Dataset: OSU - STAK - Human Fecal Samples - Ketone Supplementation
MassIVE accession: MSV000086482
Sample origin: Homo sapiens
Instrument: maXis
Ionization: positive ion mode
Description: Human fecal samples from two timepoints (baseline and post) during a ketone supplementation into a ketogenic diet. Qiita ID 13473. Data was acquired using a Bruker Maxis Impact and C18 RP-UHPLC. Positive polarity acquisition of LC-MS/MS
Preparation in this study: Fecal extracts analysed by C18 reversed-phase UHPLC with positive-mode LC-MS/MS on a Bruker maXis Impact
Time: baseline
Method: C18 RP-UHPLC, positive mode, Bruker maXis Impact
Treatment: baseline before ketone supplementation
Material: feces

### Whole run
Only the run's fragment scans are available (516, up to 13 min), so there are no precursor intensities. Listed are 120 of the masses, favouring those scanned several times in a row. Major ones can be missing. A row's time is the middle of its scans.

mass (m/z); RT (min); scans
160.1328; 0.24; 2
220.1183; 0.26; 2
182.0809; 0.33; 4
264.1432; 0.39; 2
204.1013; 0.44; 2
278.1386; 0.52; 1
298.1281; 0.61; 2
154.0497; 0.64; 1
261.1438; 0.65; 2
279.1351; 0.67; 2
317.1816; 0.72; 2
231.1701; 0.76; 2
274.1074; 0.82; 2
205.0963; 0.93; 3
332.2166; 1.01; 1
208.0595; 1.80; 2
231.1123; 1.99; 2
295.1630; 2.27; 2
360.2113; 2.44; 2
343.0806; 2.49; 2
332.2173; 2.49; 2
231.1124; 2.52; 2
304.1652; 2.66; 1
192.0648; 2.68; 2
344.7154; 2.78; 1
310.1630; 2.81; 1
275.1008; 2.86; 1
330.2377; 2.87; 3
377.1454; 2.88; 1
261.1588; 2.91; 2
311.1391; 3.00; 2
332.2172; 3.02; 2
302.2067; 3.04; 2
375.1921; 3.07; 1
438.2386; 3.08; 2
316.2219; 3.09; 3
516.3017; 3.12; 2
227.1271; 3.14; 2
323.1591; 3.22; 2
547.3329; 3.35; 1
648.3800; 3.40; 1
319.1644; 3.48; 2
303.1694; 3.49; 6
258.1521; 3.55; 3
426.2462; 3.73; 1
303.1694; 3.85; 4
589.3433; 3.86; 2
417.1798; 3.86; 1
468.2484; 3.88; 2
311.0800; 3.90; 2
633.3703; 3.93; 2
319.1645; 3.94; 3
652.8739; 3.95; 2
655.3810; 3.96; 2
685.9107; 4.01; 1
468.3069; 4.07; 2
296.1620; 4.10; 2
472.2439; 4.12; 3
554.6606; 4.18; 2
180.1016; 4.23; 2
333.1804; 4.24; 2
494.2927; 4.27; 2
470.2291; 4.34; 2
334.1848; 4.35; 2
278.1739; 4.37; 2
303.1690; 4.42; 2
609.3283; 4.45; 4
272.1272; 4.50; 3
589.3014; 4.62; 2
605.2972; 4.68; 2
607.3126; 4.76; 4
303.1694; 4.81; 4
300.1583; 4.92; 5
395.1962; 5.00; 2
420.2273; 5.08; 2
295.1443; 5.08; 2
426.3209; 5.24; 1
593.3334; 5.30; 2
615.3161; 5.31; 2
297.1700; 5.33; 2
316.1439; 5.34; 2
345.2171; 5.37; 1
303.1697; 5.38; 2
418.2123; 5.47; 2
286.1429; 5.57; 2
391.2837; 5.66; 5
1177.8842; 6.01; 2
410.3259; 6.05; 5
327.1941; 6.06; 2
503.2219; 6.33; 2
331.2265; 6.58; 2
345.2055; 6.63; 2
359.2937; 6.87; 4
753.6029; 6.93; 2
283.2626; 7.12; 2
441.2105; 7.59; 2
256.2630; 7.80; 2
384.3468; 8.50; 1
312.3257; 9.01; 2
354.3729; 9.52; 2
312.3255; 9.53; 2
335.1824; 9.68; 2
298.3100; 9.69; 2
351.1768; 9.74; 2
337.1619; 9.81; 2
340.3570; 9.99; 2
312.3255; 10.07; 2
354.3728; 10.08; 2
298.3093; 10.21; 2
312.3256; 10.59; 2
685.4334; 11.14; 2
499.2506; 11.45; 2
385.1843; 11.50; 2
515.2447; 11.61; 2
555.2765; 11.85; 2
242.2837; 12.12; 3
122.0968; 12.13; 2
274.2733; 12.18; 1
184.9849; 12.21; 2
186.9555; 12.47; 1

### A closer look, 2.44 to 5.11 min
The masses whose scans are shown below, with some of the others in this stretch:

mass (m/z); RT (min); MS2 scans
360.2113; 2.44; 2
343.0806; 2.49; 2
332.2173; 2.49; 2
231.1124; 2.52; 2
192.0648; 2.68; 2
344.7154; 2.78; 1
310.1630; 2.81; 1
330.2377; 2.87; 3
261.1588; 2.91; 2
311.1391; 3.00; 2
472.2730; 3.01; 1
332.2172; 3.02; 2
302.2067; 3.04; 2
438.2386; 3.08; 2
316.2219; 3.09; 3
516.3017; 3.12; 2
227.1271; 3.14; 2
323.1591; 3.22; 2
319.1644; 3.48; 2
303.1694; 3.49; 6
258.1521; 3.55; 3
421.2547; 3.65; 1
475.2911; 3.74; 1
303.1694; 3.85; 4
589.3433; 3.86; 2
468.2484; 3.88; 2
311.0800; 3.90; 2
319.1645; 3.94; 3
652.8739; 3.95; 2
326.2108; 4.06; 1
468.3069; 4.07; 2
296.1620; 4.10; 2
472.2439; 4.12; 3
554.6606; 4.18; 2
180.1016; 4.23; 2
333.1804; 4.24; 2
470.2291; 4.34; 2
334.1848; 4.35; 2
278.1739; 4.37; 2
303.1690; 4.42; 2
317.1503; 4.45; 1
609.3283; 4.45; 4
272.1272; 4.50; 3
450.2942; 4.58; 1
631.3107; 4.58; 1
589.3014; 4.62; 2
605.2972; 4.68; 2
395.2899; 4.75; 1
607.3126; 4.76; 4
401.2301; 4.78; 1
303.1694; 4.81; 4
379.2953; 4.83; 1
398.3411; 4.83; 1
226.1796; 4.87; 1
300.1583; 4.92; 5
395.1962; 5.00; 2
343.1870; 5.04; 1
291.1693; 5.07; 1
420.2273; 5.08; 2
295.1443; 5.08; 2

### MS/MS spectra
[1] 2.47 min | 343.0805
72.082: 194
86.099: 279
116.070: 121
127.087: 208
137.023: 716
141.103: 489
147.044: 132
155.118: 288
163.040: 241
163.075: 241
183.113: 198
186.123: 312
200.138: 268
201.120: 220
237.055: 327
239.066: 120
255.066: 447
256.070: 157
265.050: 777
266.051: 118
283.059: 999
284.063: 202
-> Ion formula probably C18H15O7+.
Peak assignments:
283.059 = C16H11O5+
265.050 = C16H9O4+
255.066 = C15H11O4+
237.055 = C15H9O3+
163.075 = C10H11O2+
163.040 = C9H7O3+
147.044 = C9H7O2+
137.023 = C7H5O3+

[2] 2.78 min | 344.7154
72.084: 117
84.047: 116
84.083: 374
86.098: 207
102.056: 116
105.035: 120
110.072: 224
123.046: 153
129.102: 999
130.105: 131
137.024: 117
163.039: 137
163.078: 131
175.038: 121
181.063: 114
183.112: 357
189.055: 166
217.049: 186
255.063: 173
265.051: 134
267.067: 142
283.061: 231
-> Fragments with one fitting formula: 129.102 C6H13N2O+. No confident formula. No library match.

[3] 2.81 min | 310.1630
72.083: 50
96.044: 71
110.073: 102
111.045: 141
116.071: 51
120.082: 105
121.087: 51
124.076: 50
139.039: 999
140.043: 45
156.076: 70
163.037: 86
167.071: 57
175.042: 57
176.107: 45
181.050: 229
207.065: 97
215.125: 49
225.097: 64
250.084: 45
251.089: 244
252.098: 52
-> [M]+ of C16H24NO5, probably Sinapine, COc1cc(C=CC(=O)OCC[N+](C)(C)C)cc(OC)c1O. A better scan would help confirm this.
Ranked candidates for C16H24NO5 [M]+:
Sinapine, COc1cc(C=CC(=O)OCC[N+](C)(C)C)cc(OC)c1O (76%)
something else (24%)
Peak assignments:
207.065 = C11H11O4+ (*C(=O)C=Cc1cc(OC)c(O)c(OC)c1)
181.050 = C9H9O4+
176.107 = C11H14NO+
139.039 = C7H7O3+
124.076 = C7H10NO+
116.071 = C5H10NO2+
96.044 = C5H6NO+

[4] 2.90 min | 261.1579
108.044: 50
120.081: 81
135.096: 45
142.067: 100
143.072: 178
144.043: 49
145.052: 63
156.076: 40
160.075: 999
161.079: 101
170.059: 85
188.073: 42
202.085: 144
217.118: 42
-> Tentatively COC(=O)C(Cc1c[nH]c2ccccc12)[N+](C)(C)C (C15H21N2O2, [M]+).
Ranked candidates for C15H21N2O2 [M]+:
COC(=O)C(Cc1c[nH]c2ccccc12)[N+](C)(C)C (53%)
something else (47%)
Peak assignments:
202.085 = C12H12NO2+
160.075 = C10H10NO+
143.072 = C10H9N+•
120.081 = C8H10N+
108.044 = C6H6NO+

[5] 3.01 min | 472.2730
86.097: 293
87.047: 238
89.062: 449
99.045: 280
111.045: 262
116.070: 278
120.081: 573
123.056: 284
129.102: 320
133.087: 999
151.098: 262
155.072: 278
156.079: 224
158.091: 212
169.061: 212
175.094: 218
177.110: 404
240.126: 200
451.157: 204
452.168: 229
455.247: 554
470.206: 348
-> Ion formula probably C20H42NO11+. A better scan would help confirm this.

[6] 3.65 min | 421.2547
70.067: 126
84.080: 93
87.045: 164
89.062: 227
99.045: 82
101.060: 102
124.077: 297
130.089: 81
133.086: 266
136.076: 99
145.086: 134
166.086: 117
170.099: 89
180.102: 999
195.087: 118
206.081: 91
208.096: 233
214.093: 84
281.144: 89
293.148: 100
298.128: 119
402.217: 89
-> Fragments with one fitting formula: 136.076 C8H10NO+, 133.086 C6H13O3+, 101.060 C5H9O2+. Often a marker: 133.086 (polyethylene glycol unit); isomers are possible. No confident formula. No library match.

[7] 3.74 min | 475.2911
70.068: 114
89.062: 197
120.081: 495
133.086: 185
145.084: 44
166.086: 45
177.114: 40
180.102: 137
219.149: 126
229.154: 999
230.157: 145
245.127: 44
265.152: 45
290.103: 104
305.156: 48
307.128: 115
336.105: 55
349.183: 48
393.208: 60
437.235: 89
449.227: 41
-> Ion formula probably C25H39N4O5+.
Ranked candidates for C25H38N4O5 [M+H]+:
CCC(C)C(NC(=O)C1CCCN1C(=O)C(Cc1ccccc1)NC(=O)C(N)C(C)C)C(=O)O (in silico) (5%)
CCC(C)C(NC(=O)C1CCCN1C(=O)C(N)Cc1ccccc1)C(=O)NC(C(=O)O)C(C)C (5%)
CC(C)CC(NC(=O)C1CCCN1C(=O)C(NC(=O)C(N)Cc1ccccc1)C(C)C)C(=O)O (in silico) (4%)
CCC(C)C(NC(=O)C1CCCN1C(=O)C(NC(=O)C(N)Cc1ccccc1)C(C)C)C(=O)O (in silico) (3%)
something else (83%)
Peak assignments:
307.128 = C15H19N2O5+
290.103 = C15H16NO5+
245.127 = C14H17N2O2+
229.154 = C11H21N2O3+
219.149 = C13H19N2O+
180.102 = C10H14NO2+
166.086 = C9H12NO2+
120.081 = C8H10N+

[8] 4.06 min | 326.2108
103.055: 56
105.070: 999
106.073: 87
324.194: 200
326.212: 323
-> Ion formula probably C21H28NO2+.
Peak assignments:
326.212 = precursor
105.070 = C8H9+
103.055 = C8H7+

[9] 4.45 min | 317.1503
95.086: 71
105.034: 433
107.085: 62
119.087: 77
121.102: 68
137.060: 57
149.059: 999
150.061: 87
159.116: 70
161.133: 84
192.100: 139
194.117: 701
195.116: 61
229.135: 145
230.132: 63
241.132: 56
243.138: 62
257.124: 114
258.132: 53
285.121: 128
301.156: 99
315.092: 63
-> Ion formula probably C17H21N2O4+. A better scan would help confirm this.
Peak assignments:
243.138 = C16H19O2+
241.132 = C15H17N2O+
195.116 = C15H15+
194.117 = C11H16NO2+
161.133 = C12H17+
149.059 = C9H9O2+
137.060 = C8H9O2+
107.085 = C8H11+
105.034 = C7H5O+
95.086 = C7H11+

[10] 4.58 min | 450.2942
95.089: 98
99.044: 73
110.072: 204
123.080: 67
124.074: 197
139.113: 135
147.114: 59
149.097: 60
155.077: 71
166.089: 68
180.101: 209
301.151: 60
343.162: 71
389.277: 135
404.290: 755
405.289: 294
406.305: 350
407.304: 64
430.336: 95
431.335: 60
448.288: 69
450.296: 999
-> Neutral losses: CO2 to 406.305, CH2O2 to 404.290. Formula candidates: C24H40N3O5+ 0.33. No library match.

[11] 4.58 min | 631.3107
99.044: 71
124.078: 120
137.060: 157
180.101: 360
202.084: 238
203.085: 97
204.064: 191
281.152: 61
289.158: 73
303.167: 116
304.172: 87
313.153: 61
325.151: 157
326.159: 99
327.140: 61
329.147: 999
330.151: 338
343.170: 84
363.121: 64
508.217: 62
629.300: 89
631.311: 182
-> Ion C33H44N4NaO7+, likely [M+Na]+ of C33H44N4O7; structure open. Another ion of the same compound would help confirm this.
Peak assignments:
631.311 = precursor
343.170 = C24H23O2+
327.140 = C14H24NaO7+
326.159 = C16H24NO6+
289.158 = C21H21O+
204.064 = C9H11NNaO3+
202.084 = C10H13NNaO2+
180.101 = C10H14NO2+
137.060 = C8H9O2+
99.044 = C5H7O2+

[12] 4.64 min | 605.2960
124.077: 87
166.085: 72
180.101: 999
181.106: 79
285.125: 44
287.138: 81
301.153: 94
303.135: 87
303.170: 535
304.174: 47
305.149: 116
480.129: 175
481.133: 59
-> Ion C33H41N4O7+, likely [M+H]+ of C33H40N4O7; structure open.
Peak assignments:
305.149 = C16H21N2O4+
303.170 = C17H23N2O3+
301.153 = C17H21N2O3+
287.138 = C16H19N2O3+
180.101 = C10H14NO2+

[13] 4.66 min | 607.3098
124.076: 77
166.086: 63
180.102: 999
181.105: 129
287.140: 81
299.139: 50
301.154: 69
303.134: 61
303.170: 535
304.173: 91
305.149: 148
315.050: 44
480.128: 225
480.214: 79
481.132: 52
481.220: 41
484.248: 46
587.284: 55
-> Ion formula probably C33H43N4O7+. Likely class: Tetrapyrroles and derivatives.
Peak assignments:
484.248 = C31H34NO4+
480.214 = C26H30N3O6+
305.149 = C16H21N2O4+
303.170 = C17H23N2O3+
303.134 = C16H19N2O4+
301.154 = C17H21N2O3+
299.139 = C17H19N2O3+
287.140 = C16H19N2O3+
180.102 = C10H14NO2+
166.086 = C9H12NO2+
124.076 = C7H10NO+

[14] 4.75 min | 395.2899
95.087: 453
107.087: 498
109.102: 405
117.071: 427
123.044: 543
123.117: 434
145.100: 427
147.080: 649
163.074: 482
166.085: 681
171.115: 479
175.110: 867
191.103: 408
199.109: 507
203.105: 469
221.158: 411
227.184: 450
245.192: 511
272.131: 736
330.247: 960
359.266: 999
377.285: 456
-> Composition C22H39N2O4+; not identified further. A better scan would help confirm this.

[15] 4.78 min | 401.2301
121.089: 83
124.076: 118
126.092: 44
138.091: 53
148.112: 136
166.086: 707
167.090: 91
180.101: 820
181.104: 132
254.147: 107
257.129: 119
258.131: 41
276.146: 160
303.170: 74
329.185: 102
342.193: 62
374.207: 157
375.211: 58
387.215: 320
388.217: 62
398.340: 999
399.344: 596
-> Fragments with one fitting formula: 148.112 C10H14N+, 124.076 C7H10NO+. No confident formula. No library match.

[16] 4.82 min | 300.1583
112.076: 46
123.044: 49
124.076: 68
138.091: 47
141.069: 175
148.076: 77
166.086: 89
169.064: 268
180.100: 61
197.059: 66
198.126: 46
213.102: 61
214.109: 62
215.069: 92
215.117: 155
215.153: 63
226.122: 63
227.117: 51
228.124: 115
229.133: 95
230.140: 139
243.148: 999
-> Ion formula probably C18H22NO3+. Some main peaks are unassigned, so the spectrum may be mixed.

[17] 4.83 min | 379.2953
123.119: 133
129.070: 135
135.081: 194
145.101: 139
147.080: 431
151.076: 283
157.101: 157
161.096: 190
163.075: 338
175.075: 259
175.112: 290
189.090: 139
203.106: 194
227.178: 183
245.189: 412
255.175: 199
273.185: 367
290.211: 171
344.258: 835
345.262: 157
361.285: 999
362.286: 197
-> Ion C22H39N2O3+, likely [M+H]+ of C22H38N2O3; structure open.
Peak assignments:
361.285 = C22H37N2O2+
344.258 = C22H34NO2+
290.211 = C18H28NO2+
245.189 = C17H25O+
203.106 = C13H15O2+
175.112 = C12H15O+
175.075 = C11H11O2+
163.075 = C10H11O2+
161.096 = C11H13O+
157.101 = C12H13+
151.076 = C9H11O2+
147.080 = C10H11O+
145.101 = C11H13+
135.081 = C9H11O+
129.070 = C10H9+

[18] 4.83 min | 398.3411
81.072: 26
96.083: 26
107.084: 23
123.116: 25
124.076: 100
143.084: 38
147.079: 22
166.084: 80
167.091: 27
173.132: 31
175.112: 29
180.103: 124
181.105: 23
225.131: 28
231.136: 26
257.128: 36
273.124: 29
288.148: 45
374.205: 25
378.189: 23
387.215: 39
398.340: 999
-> Ion formula probably C27H44NO+.

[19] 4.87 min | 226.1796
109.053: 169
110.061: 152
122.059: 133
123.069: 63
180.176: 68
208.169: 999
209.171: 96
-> Ion C13H24NO2+, likely [M+H]+ of C13H23NO2; structure open.
Peak assignments:
208.169 = C13H22NO+
110.061 = C6H8NO+
109.053 = C6H7NO+•

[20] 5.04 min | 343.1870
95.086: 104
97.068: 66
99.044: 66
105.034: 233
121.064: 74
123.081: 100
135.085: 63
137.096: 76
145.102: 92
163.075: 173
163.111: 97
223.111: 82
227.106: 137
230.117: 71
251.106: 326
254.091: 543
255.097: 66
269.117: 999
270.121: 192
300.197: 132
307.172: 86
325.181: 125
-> Ion formula probably C14H32O7P+. The call may need more than this one scan.

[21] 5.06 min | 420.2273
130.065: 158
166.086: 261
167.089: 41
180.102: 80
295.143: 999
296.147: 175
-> Ion formula probably C25H30N3O3+.
Peak assignments:
295.143 = C18H19N2O2+
180.102 = C10H14NO2+
166.086 = C9H12NO2+
130.065 = C9H8N+

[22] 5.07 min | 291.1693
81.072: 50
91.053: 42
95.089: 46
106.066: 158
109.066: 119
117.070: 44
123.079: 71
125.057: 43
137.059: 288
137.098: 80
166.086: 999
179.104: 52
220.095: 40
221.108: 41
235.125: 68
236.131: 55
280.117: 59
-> Ion formula probably C16H23N2O3+.
Peak assignments:
221.108 = C15H13N2+
220.095 = C12H14NO3+
166.086 = C9H12NO2+
137.059 = C8H9O2+
117.070 = C9H9+
91.053 = C7H7+

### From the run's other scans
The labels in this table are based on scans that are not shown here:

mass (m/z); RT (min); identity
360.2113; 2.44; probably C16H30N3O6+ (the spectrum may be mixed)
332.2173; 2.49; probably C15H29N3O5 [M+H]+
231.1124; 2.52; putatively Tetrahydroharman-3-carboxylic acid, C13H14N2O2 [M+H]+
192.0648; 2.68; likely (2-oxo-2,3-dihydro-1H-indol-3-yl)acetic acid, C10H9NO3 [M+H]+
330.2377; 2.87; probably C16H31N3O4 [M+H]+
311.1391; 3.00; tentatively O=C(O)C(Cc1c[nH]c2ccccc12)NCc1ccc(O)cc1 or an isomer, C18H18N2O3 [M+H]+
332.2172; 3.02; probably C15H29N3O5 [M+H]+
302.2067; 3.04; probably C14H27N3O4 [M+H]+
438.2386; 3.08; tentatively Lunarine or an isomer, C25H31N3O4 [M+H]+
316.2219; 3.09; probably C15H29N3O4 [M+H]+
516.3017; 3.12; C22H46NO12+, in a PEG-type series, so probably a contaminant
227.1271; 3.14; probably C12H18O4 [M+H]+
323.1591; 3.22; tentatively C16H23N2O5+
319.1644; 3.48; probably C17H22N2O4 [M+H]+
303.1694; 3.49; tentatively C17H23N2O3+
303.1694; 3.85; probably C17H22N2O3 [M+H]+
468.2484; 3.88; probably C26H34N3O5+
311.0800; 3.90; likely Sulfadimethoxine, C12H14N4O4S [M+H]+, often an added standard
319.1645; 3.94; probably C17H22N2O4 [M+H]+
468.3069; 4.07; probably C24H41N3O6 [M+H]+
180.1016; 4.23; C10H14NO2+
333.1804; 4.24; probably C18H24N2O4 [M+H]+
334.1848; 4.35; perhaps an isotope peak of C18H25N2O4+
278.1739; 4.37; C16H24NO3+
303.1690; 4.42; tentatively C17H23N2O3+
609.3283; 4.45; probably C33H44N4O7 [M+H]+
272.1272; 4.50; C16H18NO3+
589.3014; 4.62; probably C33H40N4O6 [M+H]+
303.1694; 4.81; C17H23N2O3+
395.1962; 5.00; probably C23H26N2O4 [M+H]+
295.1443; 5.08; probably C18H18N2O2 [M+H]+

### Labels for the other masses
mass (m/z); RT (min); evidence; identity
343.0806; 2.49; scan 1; tentatively C18H15O7+
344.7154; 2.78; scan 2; unlabelled
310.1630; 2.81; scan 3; likely Sinapine, C16H24NO5 [M]+
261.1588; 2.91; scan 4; tentatively COC(=O)C(Cc1c[nH]c2ccccc12)[N+](C)(C)C, C15H21N2O2 [M]+
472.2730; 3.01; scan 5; tentatively C20H42NO11+
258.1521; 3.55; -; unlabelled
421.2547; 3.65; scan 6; unlabelled
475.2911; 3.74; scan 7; tentatively C25H39N4O5+
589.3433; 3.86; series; probably an ethoxylated polymer, one of a series with steps of C2H4O
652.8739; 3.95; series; probably an ethoxylated polymer, one of a series with steps of C2H4O
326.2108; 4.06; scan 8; tentatively C21H28NO2+
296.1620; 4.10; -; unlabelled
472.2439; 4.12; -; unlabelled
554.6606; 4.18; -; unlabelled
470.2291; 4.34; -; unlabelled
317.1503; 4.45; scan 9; tentatively C17H21N2O4+
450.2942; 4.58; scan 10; unlabelled
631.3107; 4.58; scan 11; probably C33H44N4O7 [M+Na]+
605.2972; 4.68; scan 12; probably C33H40N4O7 [M+H]+
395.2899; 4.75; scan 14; probably C22H39N2O4+
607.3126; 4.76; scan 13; tentatively C33H43N4O7+
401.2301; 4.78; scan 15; unlabelled
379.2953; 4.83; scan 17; probably C22H38N2O3 [M+H]+
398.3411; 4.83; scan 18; tentatively C27H44NO+
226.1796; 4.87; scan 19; probably C13H23NO2 [M+H]+
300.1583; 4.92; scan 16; tentatively C18H22NO3+ (the spectrum may be mixed)
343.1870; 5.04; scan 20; tentatively C14H32O7P+
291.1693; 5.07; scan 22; tentatively C16H23N2O3+
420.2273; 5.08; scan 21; tentatively C25H30N3O3+